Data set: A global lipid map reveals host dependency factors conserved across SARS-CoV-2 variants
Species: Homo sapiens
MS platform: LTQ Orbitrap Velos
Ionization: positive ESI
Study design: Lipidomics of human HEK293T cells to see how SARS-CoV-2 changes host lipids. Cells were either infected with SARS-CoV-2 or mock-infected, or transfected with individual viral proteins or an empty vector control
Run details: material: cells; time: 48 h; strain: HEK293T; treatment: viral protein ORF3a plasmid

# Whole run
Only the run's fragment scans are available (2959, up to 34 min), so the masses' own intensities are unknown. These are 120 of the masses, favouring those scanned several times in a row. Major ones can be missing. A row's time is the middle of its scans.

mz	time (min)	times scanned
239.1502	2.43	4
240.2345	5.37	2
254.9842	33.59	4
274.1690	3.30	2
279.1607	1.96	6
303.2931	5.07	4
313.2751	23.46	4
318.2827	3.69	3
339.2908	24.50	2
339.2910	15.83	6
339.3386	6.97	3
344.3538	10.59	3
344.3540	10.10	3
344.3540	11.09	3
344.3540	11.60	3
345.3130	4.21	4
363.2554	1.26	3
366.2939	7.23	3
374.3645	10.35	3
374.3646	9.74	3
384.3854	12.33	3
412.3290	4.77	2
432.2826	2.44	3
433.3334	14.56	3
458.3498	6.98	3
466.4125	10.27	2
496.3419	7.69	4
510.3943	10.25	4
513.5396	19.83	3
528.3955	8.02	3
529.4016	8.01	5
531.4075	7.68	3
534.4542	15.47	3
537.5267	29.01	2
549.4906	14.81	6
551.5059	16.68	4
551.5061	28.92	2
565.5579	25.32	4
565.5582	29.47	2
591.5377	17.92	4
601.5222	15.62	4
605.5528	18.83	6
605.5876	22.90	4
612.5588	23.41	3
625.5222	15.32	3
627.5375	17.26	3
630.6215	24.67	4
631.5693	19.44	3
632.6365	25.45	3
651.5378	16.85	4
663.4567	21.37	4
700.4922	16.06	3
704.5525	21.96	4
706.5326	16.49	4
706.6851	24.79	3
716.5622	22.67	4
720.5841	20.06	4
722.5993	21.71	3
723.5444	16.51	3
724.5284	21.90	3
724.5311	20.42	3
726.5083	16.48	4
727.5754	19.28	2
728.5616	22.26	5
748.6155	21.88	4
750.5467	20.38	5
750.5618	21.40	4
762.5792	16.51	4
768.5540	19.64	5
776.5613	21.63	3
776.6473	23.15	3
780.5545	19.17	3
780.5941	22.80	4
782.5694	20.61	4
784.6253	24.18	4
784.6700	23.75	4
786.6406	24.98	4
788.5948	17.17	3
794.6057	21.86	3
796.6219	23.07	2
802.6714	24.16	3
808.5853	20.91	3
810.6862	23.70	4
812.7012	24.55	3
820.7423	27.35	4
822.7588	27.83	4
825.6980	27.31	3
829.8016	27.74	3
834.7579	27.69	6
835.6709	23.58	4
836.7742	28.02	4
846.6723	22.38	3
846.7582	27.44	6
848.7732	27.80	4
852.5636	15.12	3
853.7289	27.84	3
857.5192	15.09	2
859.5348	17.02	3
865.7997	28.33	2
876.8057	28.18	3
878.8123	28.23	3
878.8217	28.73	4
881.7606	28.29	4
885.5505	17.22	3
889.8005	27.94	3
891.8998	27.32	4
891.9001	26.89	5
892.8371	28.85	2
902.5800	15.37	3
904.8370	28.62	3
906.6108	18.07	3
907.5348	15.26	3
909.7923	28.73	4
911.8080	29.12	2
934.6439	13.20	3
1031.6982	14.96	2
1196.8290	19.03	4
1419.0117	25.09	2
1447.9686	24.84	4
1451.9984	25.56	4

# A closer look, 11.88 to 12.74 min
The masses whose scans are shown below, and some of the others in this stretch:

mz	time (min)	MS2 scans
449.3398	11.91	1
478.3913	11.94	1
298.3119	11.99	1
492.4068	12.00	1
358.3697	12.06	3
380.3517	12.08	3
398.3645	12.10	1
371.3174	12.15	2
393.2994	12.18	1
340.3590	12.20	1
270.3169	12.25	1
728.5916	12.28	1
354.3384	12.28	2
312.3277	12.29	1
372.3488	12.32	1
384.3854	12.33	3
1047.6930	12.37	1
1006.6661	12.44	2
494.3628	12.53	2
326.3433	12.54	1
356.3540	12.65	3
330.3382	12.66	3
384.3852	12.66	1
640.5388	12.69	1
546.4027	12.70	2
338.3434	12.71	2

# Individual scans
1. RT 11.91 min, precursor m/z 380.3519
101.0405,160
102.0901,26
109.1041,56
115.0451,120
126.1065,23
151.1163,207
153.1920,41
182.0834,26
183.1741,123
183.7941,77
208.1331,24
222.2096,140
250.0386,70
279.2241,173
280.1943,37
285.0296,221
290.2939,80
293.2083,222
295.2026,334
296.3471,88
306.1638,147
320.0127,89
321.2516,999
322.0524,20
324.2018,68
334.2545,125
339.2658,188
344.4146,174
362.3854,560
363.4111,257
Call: Best ion formula, uncertain: C22H47NNaO2+. Another ion of the same compound would help confirm this. Some main peaks are unassigned, so the spectrum may be mixed.

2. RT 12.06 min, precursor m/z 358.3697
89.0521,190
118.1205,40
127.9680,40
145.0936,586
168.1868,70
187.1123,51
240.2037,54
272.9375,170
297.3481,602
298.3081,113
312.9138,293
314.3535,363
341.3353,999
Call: Best ion formula, uncertain: C22H48NO2+.

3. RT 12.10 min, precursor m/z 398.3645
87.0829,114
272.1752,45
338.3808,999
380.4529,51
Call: Best ion formula, uncertain: C24H48NO3+.

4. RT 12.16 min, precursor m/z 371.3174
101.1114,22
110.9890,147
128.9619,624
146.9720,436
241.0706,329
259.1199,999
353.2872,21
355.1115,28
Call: Composition C22H43O4+; not identified further. A better scan would help confirm this. Some main peaks are unassigned, so the spectrum may be mixed.

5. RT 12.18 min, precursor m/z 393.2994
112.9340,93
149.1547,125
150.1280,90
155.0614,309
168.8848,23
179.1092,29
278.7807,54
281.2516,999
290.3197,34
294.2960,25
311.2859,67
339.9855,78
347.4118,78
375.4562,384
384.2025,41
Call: Composition C22H42NaO4+; not identified further. Another ion of the same compound would help confirm this. Some main peaks are unassigned, so the spectrum may be mixed.

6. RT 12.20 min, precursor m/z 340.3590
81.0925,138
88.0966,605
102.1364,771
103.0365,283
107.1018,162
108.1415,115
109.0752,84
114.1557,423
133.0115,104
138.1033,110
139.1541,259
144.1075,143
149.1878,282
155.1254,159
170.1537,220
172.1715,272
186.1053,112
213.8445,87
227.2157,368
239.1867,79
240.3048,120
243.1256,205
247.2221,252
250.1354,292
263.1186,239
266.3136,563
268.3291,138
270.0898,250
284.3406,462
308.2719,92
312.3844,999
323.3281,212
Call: Best ion formula, uncertain: C22H46NO+. A better scan would help confirm this. Some main peaks are unassigned, so the spectrum may be mixed.

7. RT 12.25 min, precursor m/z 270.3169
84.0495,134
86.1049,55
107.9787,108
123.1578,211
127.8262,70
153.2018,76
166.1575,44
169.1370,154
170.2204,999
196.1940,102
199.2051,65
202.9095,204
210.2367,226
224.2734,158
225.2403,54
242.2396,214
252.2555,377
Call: Best ion formula, uncertain: C18H40N+. Some main peaks are unassigned, so the spectrum may be mixed.

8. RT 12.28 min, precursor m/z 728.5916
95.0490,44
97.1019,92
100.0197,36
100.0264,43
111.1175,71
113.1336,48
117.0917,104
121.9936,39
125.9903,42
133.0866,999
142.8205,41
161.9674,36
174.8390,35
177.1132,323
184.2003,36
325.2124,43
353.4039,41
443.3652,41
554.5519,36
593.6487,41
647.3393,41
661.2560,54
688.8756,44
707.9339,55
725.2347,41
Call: Tentatively CCCCCCCCCCCCCCCCCCOCCOCCOCCOCCOCCOCCOCCOCCOCCOCCO or a related isomer (C38H78O11, [M+NH4]+). Likely class: Organooxygen compounds.
Annotated peaks: 117.0917 C6H13O2+; 113.1336 C8H17+; 111.1175 C8H15+; 97.1019 C7H13+; 95.0490 C6H7O+

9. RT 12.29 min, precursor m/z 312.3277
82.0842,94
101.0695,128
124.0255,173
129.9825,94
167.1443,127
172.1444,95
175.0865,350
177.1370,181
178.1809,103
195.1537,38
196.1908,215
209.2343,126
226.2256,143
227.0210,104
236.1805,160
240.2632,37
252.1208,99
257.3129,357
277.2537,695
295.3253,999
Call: Best ion formula, uncertain: C20H42NO+. Some main peaks are unassigned, so the spectrum may be mixed.

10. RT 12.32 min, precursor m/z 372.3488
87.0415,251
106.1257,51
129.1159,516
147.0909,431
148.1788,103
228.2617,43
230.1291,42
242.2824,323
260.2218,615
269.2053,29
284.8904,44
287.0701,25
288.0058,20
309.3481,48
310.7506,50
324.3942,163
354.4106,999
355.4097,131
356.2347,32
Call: Best ion formula, uncertain: C22H46NO3+. Some main peaks are unassigned, so the spectrum may be mixed.

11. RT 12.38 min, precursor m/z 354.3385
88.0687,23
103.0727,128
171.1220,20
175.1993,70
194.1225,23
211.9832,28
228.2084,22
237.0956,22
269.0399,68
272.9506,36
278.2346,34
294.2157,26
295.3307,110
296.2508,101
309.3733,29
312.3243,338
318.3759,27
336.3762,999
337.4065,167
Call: Best ion formula, uncertain: C22H44NO2+. A better scan would help confirm this. Some main peaks are unassigned, so the spectrum may be mixed.

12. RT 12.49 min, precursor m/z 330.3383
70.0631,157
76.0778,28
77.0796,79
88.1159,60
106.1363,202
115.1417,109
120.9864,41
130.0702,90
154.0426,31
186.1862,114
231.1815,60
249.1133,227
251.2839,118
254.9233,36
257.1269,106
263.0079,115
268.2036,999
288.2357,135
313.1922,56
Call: Best ion formula, uncertain: C20H44NO2+. Some main peaks are unassigned, so the spectrum may be mixed.

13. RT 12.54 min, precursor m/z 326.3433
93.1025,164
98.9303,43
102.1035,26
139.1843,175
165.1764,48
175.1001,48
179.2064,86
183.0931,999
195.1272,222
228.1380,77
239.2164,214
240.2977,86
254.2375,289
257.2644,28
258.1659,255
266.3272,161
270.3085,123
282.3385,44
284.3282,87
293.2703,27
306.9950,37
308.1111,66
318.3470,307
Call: Best ion formula, uncertain: C21H44NO+. A better scan would help confirm this. Some main peaks are unassigned, so the spectrum may be mixed.

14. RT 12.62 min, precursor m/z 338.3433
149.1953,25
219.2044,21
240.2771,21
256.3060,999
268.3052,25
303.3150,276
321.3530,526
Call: Best ion formula, uncertain: C22H44NO+. A better scan would help confirm this. Some main peaks are unassigned, so the spectrum may be mixed.

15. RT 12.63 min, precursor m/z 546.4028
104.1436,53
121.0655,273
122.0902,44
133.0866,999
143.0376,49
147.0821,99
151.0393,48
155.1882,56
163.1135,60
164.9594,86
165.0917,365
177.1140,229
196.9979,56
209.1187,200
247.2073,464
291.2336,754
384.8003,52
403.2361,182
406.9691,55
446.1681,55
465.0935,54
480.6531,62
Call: Tentatively CCCCCCCCCc1ccc(OCCOCCOCCOCCOCCOCCOCCO)cc1 or a related isomer (C29H52O8, [M+NH4]+).
Annotated peaks: 403.2361 C20H35O8+; 291.2336 C19H31O2+; 247.2073 C17H27O+; 209.1187 C12H17O3+; 165.0917 C10H13O2+; 163.1135 C11H15O+; 151.0393 C8H7O3+; 147.0821 C10H11O+; 121.0655 C8H9O+
Ranked candidates for C29H52O8 [M+NH4]+: 21% CCCCCCCCCc1ccc(OCCOCCOCCOCCOCCOCCOCCO)cc1; 17% CCCCCCC(C)(C)c1ccc(OCCOCCOCCOCCOCCOCCOCCO)cc1; 62% none of these

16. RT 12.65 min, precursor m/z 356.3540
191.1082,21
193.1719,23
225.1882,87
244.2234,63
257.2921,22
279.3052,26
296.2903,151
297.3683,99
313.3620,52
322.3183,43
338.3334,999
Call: Best ion formula, uncertain: C22H46NO2+. A better scan would help confirm this. Some main peaks are unassigned, so the spectrum may be mixed.

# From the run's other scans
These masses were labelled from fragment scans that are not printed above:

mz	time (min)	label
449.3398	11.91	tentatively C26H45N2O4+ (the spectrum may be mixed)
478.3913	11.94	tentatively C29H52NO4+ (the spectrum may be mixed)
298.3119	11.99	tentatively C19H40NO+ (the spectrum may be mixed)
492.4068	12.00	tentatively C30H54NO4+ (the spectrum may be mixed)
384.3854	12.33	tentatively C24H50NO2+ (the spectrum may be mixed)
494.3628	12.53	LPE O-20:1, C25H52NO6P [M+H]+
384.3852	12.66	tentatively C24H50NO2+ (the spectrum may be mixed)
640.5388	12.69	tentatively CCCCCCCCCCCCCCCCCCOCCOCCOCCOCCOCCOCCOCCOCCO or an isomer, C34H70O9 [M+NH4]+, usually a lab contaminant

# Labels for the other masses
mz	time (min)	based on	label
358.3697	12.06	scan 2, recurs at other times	tentatively C22H48NO2+ (perhaps background, or a peak's tail)
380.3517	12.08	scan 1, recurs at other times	tentatively C22H47NNaO2+ (the spectrum may be mixed) (perhaps background, or a peak's tail)
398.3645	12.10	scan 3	tentatively C24H48NO3+
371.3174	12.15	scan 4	probably C22H43O4+ (the spectrum may be mixed)
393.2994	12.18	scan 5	probably C22H42NaO4+ (the spectrum may be mixed)
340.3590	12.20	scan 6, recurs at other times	tentatively C22H46NO+ (the spectrum may be mixed) (perhaps background, or a peak's tail)
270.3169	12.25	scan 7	tentatively C18H40N+ (the spectrum may be mixed)
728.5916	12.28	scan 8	tentatively CCCCCCCCCCCCCCCCCCOCCOCCOCCOCCOCCOCCOCCOCCOCCOCCO or an isomer, C38H78O11 [M+NH4]+, usually a lab contaminant
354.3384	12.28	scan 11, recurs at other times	tentatively C22H44NO2+ (the spectrum may be mixed) (perhaps background, or a peak's tail)
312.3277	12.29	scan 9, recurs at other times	tentatively C20H42NO+ (the spectrum may be mixed) (perhaps background, or a peak's tail)
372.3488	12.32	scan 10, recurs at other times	tentatively C22H46NO3+ (the spectrum may be mixed) (perhaps background, or a peak's tail)
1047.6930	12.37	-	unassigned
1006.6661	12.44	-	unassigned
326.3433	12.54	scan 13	tentatively C21H44NO+ (the spectrum may be mixed)
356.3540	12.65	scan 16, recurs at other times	tentatively C22H46NO2+ (the spectrum may be mixed) (perhaps background, or a peak's tail)
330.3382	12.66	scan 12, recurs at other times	tentatively C20H44NO2+ (the spectrum may be mixed) (perhaps background, or a peak's tail)
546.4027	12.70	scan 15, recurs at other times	tentatively CCCCCCCCCc1ccc(OCCOCCOCCOCCOCCOCCOCCO)cc1 or an isomer, C29H52O8 [M+NH4]+, usually a lab contaminant (perhaps background, or a peak's tail)
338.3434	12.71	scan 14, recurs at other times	tentatively C22H44NO+ (the spectrum may be mixed) (perhaps background, or a peak's tail)